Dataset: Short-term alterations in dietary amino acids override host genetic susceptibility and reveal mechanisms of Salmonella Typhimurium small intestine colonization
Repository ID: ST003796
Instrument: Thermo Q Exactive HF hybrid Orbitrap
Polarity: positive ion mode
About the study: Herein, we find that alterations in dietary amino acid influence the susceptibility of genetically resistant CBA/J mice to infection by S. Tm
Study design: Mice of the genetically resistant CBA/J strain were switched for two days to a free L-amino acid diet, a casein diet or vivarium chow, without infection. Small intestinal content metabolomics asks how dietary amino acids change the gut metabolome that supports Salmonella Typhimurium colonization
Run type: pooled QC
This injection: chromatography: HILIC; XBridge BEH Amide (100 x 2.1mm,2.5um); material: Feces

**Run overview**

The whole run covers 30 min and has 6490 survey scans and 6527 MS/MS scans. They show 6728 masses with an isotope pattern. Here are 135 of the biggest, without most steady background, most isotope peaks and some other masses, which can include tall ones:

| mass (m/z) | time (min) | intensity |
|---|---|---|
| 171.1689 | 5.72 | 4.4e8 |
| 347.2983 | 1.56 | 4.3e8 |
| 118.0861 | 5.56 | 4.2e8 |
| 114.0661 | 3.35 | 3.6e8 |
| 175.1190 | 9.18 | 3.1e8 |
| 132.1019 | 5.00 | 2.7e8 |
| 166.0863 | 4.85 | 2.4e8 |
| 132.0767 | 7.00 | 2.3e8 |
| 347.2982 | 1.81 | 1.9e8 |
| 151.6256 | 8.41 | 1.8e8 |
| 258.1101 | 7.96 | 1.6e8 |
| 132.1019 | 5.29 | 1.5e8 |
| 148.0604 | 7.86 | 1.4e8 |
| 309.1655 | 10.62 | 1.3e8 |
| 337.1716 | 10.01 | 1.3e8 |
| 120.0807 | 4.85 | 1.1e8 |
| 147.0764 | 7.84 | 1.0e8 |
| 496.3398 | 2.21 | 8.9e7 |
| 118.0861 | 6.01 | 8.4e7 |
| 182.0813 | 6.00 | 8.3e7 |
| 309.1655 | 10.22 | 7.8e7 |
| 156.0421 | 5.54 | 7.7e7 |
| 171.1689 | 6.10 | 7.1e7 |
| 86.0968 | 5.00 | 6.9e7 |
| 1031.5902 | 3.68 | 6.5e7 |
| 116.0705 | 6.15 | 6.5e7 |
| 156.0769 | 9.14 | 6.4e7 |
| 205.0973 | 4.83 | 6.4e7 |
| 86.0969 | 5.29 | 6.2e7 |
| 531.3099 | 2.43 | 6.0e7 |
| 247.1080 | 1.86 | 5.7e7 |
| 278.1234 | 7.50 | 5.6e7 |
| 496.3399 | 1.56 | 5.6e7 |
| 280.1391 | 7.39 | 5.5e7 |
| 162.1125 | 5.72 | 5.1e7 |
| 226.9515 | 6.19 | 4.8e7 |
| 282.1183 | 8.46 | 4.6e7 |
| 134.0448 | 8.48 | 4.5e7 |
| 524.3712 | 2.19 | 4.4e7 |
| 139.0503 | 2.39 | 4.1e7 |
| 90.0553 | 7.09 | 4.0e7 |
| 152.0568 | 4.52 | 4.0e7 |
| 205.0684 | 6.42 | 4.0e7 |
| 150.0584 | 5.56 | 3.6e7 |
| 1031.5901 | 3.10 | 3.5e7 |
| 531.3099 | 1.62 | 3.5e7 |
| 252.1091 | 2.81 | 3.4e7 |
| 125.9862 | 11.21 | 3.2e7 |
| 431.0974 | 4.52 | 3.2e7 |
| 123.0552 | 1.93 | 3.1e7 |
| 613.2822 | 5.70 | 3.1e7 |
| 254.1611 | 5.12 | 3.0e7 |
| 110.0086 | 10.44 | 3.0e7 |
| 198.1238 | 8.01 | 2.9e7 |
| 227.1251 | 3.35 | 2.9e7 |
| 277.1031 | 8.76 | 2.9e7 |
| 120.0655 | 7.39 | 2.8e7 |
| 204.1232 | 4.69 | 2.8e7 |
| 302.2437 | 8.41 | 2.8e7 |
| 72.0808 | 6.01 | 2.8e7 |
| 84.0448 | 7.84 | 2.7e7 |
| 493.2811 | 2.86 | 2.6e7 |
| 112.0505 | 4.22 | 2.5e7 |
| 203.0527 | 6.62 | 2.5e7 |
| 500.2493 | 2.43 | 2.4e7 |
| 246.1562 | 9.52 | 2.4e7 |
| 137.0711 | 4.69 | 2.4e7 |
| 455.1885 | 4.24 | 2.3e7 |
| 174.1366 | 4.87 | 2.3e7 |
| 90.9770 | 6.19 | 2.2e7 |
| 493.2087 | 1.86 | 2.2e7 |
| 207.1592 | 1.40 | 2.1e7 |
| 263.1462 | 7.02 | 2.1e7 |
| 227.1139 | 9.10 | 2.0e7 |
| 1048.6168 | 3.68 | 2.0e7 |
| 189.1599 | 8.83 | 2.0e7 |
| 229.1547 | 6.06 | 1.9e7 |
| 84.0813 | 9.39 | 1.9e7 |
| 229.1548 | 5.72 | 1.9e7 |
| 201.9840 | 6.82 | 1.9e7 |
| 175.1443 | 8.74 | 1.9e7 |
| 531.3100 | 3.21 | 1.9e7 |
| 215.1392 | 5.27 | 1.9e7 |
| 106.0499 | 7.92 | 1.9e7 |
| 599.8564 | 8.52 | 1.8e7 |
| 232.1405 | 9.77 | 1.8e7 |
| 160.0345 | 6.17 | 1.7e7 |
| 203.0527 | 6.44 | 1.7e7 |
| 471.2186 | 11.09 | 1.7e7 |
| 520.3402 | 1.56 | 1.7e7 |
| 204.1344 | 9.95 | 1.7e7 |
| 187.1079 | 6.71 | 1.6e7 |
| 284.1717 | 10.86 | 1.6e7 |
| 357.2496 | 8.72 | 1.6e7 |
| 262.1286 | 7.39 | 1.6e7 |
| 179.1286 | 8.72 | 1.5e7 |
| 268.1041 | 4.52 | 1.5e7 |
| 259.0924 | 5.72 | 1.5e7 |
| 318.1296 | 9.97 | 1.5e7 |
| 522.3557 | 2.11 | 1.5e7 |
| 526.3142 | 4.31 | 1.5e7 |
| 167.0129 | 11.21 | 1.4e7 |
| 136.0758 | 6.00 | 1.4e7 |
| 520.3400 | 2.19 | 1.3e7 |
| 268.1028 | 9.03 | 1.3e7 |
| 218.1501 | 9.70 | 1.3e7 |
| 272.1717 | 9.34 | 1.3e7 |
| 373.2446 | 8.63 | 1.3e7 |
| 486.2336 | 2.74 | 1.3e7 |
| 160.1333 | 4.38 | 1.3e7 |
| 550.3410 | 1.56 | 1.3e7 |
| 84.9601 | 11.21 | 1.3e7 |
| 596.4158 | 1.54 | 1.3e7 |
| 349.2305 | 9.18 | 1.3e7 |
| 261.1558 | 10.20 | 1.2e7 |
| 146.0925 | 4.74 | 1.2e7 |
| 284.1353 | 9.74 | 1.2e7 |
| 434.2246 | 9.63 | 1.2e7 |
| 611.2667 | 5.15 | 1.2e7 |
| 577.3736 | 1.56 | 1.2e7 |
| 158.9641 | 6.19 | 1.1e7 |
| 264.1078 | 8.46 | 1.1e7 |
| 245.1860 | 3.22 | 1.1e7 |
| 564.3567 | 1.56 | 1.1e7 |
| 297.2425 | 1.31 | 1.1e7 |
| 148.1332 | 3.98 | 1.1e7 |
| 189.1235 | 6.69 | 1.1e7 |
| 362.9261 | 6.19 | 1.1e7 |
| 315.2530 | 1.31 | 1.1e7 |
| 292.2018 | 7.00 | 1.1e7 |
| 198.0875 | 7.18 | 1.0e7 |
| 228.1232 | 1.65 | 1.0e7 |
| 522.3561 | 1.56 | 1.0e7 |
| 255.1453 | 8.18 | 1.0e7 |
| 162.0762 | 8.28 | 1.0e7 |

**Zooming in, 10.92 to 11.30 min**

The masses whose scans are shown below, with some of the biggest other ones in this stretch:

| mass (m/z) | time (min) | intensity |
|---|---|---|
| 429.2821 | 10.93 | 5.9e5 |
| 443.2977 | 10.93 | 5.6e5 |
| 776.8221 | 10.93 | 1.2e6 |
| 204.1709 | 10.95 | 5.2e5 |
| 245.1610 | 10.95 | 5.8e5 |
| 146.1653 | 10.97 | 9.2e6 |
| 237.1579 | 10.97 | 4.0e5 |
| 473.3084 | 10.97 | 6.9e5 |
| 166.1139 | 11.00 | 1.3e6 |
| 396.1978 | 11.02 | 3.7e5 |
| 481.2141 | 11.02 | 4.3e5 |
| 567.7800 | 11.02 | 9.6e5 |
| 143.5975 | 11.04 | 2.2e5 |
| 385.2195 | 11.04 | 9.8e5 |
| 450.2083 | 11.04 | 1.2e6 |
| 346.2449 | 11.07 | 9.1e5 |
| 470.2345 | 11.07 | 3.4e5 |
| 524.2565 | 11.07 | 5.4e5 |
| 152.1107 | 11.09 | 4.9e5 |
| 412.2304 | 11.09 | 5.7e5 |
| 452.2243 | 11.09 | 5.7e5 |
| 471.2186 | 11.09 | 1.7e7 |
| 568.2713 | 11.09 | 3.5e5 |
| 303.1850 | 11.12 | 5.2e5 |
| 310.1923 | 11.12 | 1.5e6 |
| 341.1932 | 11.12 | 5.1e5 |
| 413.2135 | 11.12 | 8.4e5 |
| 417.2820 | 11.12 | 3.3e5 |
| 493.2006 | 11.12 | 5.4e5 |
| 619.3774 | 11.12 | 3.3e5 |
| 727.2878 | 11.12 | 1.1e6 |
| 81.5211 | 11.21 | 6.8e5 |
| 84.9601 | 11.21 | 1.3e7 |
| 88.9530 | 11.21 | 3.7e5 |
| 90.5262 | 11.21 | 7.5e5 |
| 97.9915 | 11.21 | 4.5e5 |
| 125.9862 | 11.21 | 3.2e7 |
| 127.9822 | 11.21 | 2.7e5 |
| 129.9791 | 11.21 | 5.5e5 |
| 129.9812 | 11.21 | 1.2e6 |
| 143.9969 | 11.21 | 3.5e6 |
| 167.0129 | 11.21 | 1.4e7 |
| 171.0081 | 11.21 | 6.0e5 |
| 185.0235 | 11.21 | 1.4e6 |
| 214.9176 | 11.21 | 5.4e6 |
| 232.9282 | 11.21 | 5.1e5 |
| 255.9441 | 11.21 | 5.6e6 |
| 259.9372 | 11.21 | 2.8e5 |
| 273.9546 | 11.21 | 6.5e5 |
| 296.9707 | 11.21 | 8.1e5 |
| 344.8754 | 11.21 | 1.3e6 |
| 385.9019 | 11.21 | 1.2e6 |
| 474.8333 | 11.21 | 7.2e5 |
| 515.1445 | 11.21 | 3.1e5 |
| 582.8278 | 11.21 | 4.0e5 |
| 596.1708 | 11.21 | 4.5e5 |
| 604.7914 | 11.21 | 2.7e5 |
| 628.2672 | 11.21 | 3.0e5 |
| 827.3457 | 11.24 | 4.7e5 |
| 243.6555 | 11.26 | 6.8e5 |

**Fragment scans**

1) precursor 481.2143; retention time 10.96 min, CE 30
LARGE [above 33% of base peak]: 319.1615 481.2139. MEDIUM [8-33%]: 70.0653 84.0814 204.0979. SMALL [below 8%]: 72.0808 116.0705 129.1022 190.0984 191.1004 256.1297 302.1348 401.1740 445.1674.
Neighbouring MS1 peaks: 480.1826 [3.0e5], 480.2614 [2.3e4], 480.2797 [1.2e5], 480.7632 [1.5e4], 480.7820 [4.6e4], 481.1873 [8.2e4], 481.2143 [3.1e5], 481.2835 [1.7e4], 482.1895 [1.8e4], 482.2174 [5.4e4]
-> Likely formula C18H32N4O11 ([M+H]+, ion C18H33N4O11+). Class: Carboxylic acids and derivatives.
Peak assignments:
m/z 70.0653 C4H8N+
m/z 72.0808 C4H10N+
m/z 84.0814 C5H10N+
m/z 116.0705 C5H10NO2+
m/z 129.1022 C6H13N2O+
m/z 190.0984 C10H12N3O+
m/z 204.0979 C7H14N3O4+
m/z 256.1297 C11H18N3O4+
m/z 302.1348 C12H20N3O6+
m/z 319.1615 C12H23N4O6+
m/z 481.2139 precursor
Possible structures for C18H32N4O11 [M+H]+ (probability):
0.10 NC(CCCN=C1NC(=O)C(CC(O)C(O)COC2OC(CO)C(O)C(O)C2O)N1)C(=O)O (in silico)
0.90 other

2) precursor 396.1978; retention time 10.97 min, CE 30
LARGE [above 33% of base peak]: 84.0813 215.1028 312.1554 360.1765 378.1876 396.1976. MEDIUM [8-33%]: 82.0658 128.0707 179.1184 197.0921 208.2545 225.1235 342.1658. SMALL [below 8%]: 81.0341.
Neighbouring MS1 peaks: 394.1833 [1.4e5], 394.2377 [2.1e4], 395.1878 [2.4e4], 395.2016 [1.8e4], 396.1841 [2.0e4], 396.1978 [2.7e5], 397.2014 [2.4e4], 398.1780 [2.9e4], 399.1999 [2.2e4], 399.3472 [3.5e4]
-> Likely formula C15H29N3O9 ([M+H]+, ion C15H30N3O9+). Class: Carboxylic acids and derivatives.
Peak assignments:
m/z 81.0341 C5H5O+
m/z 82.0658 C5H8N+
m/z 84.0813 C5H10N+
m/z 128.0707 C6H10NO2+
m/z 179.1184 C10H15N2O+
m/z 197.0921 C9H13N2O3+
m/z 215.1028 C9H15N2O4+
m/z 312.1554 C14H22N3O5+
m/z 342.1658 C15H24N3O6+ loss of 3 H2O
m/z 360.1765 C15H26N3O7+ loss of 2 H2O
m/z 378.1876 C15H28N3O8+ loss of H2O
m/z 396.1976 precursor

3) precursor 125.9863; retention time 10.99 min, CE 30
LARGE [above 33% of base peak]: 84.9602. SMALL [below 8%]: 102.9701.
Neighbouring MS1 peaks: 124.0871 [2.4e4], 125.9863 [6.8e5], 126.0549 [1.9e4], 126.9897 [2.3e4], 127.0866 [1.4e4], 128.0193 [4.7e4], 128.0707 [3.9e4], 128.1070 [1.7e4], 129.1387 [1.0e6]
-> Likely inorganic or metal-containing ion.

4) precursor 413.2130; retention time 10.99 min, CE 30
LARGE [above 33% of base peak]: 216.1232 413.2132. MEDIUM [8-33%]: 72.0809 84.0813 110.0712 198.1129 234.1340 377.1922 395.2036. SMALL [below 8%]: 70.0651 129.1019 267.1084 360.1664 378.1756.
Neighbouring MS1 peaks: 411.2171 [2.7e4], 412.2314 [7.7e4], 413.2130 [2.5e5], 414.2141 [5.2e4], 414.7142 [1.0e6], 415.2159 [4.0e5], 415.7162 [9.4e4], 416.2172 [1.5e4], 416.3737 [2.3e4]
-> Tentative composition C16H33N2O10+.
Peak assignments:
m/z 70.0651 C4H8N+
m/z 72.0809 C4H10N+
m/z 84.0813 C5H10N+
m/z 129.1019 C6H13N2O+
m/z 198.1129 C10H16NO3+
m/z 216.1232 C10H18NO4+
m/z 234.1340 C10H20NO5+
m/z 267.1084 C10H19O8+
m/z 360.1664 C16H26NO8+ loss of 2 H2O + NH3
m/z 377.1922 C16H29N2O8+ loss of 2 H2O
m/z 378.1756 C16H28NO9+ loss of H2O + NH3
m/z 395.2036 C16H31N2O9+ loss of H2O
m/z 413.2132 precursor

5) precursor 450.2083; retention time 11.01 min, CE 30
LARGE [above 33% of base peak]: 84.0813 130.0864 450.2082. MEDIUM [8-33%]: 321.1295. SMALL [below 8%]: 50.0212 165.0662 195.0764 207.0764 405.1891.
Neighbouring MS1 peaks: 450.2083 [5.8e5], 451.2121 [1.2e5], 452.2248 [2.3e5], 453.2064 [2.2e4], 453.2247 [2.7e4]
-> Formula only (level 4): C18H31N3O10, [M+H]+.
Peak assignments:
m/z 84.0813 C5H10N+
m/z 130.0864 C6H12NO2+
m/z 321.1295 C12H21N2O8+
m/z 450.2082 precursor

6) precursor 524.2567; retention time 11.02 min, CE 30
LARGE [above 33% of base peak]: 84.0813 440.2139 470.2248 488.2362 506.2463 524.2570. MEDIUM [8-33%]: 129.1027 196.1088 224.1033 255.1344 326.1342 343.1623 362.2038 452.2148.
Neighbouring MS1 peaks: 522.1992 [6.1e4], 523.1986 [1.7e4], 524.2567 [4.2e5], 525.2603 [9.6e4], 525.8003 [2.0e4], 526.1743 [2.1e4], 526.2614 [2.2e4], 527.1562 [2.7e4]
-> Likely formula C20H37N5O11 ([M+H]+, ion C20H38N5O11+).
Peak assignments:
m/z 84.0813 C5H10N+
m/z 129.1027 C6H13N2O+
m/z 196.1088 C9H14N3O2+
m/z 224.1033 C10H14N3O3+
m/z 255.1344 C12H19N2O4+
m/z 343.1623 C14H23N4O6+
m/z 362.2038 C14H28N5O6+
m/z 452.2148 C20H30N5O7+
m/z 470.2248 C20H32N5O8+ loss of 3 H2O
m/z 488.2362 C20H34N5O9+ loss of 2 H2O
m/z 506.2463 C20H36N5O10+ loss of H2O
m/z 524.2570 precursor

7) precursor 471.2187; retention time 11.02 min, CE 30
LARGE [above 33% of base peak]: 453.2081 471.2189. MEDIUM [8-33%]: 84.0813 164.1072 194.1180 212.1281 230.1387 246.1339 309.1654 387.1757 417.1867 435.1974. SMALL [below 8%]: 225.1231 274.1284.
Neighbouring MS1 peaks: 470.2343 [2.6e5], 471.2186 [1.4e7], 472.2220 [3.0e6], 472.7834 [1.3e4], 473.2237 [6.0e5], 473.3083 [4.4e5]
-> [M+H]+ of C18H34N2O12; a weak lead is O=C(O)C(CCCCNCC(=O)C(O)C(O)C(O)CO)NCC(=O)C(O)C(O)C(O)CO or something close to it.
Peak assignments:
m/z 84.0813 C5H10N+
m/z 164.1072 C10H14NO+
m/z 194.1180 C11H16NO2+
m/z 212.1281 C11H18NO3+
m/z 225.1231 C11H17N2O3+
m/z 230.1387 C11H20NO4+
m/z 246.1339 C11H20NO5+
m/z 274.1284 C12H20NO6+
m/z 309.1654 C12H25N2O7+
m/z 387.1757 C17H27N2O8+
m/z 417.1867 C18H29N2O9+ loss of 3 H2O
m/z 435.1974 C18H31N2O10+ loss of 2 H2O
m/z 453.2081 C18H33N2O11+ loss of H2O
m/z 471.2189 precursor
Possible structures for C18H34N2O12 [M+H]+ (probability):
0.19 O=C(O)C(CCCCNCC(=O)C(O)C(O)C(O)CO)NCC(=O)C(O)C(O)C(O)CO
0.12 NC(CCCCNCC1(O)OCC(O)C(OC2OC(CO)C(O)C(O)C2O)C1O)C(=O)O
0.08 NC(CCCCNCC(=O)C(O)C(OC1OC(CO)C(O)C(O)C1O)C(O)CO)C(=O)O
0.61 other

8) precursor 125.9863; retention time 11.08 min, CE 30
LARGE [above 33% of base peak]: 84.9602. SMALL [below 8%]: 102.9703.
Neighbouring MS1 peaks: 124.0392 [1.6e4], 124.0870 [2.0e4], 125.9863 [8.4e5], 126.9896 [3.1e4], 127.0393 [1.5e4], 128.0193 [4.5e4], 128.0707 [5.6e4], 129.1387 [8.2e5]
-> Reads as calcium adduct ion (CaC3H4NO2+).

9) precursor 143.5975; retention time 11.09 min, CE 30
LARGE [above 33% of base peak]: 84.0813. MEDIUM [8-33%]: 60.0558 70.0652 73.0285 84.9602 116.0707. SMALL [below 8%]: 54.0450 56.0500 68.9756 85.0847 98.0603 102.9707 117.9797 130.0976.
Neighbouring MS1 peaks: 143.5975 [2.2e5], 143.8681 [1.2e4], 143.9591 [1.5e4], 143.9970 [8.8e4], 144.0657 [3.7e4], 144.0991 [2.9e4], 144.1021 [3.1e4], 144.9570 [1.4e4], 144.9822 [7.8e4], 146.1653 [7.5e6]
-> Not annotated.

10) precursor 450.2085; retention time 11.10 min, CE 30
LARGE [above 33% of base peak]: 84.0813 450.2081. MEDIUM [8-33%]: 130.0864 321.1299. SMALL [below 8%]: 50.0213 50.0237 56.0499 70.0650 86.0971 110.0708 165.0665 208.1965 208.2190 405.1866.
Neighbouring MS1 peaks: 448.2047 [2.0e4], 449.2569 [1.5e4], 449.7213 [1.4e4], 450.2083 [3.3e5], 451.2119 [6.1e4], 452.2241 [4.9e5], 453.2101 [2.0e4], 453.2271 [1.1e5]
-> Formula candidates: C18H32N3O10+, score 0.84. If right, neutral C18H31N3O10, [M+H]+. Assuming C18H32N3O10+: fragment formulas: 405.1866 C17H29N2O9+, 321.1299 C12H21N2O8+, 130.0864 C6H12NO2+, 84.0813 C5H10N+.

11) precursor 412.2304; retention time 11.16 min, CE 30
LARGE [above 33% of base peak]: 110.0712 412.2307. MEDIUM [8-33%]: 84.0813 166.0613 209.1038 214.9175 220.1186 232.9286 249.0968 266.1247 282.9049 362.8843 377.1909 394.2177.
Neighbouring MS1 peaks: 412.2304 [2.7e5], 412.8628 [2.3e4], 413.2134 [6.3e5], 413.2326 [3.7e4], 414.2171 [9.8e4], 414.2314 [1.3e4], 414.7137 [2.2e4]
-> Tentative composition C17H30N7O5+.
Peak assignments:
m/z 84.0813 C5H10N+
m/z 110.0712 C5H8N3+
m/z 166.0613 C7H8N3O2+
m/z 209.1038 C9H13N4O2+
m/z 249.0968 C9H11N7O2+•
m/z 266.1247 C11H16N5O3+
m/z 412.2307 precursor

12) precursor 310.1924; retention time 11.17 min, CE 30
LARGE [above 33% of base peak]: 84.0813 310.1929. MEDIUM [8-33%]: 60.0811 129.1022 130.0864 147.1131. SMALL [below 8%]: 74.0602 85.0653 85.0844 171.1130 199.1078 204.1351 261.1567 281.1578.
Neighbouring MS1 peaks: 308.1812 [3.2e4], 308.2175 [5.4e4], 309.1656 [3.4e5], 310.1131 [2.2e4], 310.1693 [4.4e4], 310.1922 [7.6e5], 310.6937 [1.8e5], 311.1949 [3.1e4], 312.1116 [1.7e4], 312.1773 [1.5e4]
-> Low-mass fragments fit 147.1131 C6H15N2O2+, 129.1022 C6H13N2O+, 84.0813 C5H10N+, 60.0811 C3H10N+. Often a marker: 84.0813 (lysine or pipecolate immonium); isomers are possible.

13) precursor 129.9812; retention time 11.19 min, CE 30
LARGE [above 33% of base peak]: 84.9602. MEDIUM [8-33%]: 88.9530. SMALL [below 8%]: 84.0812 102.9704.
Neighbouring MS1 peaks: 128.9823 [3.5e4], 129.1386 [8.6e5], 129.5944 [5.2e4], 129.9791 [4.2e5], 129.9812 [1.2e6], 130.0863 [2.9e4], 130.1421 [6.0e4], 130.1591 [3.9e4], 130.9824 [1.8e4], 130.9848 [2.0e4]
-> Likely inorganic or metal-containing ion.

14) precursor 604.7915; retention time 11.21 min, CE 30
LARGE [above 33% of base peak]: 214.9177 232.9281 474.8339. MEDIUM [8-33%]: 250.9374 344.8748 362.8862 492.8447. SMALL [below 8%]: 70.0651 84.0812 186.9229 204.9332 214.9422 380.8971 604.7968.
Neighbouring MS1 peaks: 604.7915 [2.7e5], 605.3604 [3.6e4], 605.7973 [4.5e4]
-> Likely inorganic or metal-containing ion.

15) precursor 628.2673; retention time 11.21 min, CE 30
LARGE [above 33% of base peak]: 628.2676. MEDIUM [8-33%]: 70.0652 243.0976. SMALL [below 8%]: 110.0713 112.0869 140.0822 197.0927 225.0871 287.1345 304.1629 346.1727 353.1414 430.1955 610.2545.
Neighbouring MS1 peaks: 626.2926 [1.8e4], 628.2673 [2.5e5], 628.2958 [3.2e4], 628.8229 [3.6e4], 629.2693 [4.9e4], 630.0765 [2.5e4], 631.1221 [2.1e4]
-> Mass differences fit C12H20O10 to 304.1629. Low-mass fragments fit 140.0822 C6H10N3O+, 112.0869 C5H10N3+, 110.0713 C5H8N3+, 70.0652 C4H8N+. Often a marker: 110.0713 (histidine immonium), 70.0652 (proline immonium); isomers are possible.

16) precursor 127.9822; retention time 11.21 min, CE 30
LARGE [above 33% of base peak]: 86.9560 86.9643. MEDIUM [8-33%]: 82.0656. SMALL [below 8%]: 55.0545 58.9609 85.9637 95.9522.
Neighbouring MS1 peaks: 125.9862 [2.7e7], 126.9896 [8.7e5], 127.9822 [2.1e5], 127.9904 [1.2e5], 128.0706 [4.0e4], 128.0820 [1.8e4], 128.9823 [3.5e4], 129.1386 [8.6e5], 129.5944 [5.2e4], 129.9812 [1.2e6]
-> Likely inorganic or metal-containing ion.

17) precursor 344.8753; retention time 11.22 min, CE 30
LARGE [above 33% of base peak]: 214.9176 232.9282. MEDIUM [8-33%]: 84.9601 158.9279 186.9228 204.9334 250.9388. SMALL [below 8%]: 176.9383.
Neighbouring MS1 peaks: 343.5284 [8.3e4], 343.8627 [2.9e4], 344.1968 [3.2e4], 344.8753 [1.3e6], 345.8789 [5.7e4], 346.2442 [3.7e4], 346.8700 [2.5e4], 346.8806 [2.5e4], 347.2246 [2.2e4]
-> Likely inorganic or metal-containing ion.

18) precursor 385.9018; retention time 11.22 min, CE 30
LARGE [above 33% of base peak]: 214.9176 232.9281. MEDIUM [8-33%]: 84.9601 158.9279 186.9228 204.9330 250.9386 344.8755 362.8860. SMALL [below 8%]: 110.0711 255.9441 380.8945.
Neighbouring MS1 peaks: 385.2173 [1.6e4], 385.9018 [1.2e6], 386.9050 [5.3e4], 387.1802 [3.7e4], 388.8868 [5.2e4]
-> Likely inorganic or metal-containing ion.

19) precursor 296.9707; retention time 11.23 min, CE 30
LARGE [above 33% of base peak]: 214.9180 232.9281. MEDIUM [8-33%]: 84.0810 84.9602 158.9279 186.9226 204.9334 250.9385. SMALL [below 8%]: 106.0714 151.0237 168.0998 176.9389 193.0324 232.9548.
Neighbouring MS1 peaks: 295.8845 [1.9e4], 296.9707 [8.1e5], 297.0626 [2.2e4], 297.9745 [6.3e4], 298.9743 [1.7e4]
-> Likely inorganic or metal-containing ion.

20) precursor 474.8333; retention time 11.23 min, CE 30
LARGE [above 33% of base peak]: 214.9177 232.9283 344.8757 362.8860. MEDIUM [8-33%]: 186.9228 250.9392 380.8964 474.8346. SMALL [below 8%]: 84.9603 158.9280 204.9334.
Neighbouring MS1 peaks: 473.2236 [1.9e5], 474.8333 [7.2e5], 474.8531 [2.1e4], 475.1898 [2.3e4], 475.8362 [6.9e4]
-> Likely inorganic or metal-containing ion.

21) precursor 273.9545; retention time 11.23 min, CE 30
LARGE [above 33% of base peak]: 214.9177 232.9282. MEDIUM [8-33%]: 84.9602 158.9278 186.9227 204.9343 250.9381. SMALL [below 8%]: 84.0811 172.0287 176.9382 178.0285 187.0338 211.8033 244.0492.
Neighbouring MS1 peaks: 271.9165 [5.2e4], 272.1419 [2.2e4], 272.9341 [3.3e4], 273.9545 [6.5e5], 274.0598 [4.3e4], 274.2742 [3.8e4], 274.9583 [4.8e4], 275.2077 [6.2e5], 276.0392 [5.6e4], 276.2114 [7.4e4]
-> Likely inorganic or metal-containing ion.

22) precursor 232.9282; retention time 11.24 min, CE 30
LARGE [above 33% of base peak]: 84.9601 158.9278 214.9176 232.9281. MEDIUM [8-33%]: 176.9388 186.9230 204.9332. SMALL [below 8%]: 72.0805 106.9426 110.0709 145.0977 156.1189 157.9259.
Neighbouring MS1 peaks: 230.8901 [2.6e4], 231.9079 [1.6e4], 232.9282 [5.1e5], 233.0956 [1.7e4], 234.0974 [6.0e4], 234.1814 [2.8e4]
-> Likely inorganic or metal-containing ion.

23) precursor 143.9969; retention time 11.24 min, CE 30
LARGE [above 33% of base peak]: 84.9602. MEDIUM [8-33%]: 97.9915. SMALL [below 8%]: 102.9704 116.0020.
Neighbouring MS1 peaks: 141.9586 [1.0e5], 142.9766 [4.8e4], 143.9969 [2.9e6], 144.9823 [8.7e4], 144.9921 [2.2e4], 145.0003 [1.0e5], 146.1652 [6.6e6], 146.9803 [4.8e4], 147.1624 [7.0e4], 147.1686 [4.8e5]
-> Likely inorganic or metal-containing ion.

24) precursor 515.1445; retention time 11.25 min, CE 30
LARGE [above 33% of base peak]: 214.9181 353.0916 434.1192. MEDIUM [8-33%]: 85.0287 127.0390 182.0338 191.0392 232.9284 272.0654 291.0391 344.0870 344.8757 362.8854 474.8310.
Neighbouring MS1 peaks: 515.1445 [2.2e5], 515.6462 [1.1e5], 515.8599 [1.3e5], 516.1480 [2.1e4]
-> Mass differences fit C6H10O5 to 353.0916, C12H20O10 to 191.0392. Low-mass fragments fit 127.0390 C6H7O3+, 85.0287 C4H5O2+.

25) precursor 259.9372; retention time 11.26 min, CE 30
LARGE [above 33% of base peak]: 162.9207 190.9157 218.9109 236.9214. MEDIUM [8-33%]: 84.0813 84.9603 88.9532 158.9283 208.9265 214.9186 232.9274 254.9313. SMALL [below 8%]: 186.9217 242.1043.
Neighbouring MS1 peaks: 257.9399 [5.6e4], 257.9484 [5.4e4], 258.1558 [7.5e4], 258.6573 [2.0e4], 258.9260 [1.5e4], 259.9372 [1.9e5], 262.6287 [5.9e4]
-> Likely inorganic or metal-containing ion.

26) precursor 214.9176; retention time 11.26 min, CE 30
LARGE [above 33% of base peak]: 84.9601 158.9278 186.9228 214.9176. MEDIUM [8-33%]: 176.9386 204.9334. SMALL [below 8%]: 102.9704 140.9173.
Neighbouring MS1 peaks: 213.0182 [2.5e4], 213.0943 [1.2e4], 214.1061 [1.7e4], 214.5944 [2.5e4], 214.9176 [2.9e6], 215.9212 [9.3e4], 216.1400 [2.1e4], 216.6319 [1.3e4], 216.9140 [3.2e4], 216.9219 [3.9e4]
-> Likely inorganic or metal-containing ion.

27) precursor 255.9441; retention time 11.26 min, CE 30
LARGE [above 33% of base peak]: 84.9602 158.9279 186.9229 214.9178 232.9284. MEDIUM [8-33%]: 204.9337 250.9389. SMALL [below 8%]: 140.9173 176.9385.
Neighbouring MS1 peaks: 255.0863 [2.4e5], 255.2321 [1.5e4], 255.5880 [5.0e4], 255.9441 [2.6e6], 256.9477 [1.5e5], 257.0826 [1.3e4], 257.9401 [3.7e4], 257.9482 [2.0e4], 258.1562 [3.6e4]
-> Likely inorganic or metal-containing ion.

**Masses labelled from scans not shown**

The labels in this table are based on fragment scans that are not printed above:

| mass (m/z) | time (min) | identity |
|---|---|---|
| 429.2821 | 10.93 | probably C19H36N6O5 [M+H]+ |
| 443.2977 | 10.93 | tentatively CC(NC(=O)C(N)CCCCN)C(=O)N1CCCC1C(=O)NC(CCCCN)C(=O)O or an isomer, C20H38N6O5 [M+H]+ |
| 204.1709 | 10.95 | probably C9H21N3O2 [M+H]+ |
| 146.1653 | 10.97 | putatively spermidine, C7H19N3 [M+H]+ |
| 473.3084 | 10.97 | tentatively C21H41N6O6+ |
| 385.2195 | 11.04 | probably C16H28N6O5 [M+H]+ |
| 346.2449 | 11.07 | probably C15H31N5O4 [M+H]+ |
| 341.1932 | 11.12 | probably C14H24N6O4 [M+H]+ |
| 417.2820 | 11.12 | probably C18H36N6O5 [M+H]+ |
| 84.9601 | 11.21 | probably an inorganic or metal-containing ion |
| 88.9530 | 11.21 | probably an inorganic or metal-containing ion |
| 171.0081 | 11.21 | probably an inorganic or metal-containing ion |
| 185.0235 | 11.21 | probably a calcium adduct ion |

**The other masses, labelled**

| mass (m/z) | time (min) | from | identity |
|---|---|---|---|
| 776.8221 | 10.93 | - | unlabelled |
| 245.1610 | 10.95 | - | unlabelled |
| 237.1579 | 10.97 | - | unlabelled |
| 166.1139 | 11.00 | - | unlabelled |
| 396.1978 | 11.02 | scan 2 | probably C15H29N3O9 [M+H]+ |
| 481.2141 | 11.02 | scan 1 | probably C18H32N4O11 [M+H]+ |
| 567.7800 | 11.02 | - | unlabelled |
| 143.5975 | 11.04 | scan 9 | unlabelled |
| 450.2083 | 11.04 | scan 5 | probably C18H31N3O10 [M+H]+ |
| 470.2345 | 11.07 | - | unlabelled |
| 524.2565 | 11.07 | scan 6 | probably C20H37N5O11 [M+H]+ |
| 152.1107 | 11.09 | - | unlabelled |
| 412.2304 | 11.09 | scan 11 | tentatively C17H30N7O5+ |
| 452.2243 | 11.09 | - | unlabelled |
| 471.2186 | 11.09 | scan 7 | tentatively O=C(O)C(CCCCNCC(=O)C(O)C(O)C(O)CO)NCC(=O)C(O)C(O)C(O)CO or an isomer, C18H34N2O12 [M+H]+ |
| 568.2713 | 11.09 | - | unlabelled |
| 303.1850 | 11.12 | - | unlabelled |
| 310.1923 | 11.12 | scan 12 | unlabelled |
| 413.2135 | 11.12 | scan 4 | tentatively C16H33N2O10+ |
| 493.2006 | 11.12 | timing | probably [M+Na]+ of the molecule that gives 471.2186 (C18H34N2O12) |
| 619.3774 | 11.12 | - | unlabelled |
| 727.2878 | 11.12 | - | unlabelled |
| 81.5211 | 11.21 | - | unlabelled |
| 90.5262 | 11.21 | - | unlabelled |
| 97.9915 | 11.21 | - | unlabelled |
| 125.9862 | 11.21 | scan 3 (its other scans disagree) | probably an inorganic or metal-containing ion |
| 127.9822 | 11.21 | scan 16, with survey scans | probably an isotope peak of 125.9862 |
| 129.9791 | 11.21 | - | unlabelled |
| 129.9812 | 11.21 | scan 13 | probably an inorganic or metal-containing ion |
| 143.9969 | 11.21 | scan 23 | probably an inorganic or metal-containing ion |
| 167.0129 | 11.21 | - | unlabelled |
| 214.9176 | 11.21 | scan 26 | probably an inorganic or metal-containing ion |
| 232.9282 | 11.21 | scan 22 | probably an inorganic or metal-containing ion |
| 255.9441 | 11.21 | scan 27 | probably an inorganic or metal-containing ion |
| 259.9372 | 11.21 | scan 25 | probably an inorganic or metal-containing ion |
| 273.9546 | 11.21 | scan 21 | probably an inorganic or metal-containing ion |
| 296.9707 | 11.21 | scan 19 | probably an inorganic or metal-containing ion |
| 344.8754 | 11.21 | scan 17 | probably an inorganic or metal-containing ion |
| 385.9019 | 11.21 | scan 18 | probably an inorganic or metal-containing ion |
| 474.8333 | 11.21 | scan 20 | probably an inorganic or metal-containing ion |
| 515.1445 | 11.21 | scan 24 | unlabelled |
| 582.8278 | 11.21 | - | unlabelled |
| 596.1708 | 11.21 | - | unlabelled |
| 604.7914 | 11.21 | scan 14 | probably an inorganic or metal-containing ion |
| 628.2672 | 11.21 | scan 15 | unlabelled |
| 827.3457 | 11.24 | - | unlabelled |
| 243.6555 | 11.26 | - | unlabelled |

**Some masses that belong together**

- At 11.09 min, 2 masses probably come from one molecule, tentatively O=C(O)C(CCCCNCC(=O)C(O)C(O)C(O)CO)NCC(=O)C(O)C(O)C(O)CO or an isomer (C18H34N2O12): 471.2186 [M+H]+ and 493.2006 [M+Na]+.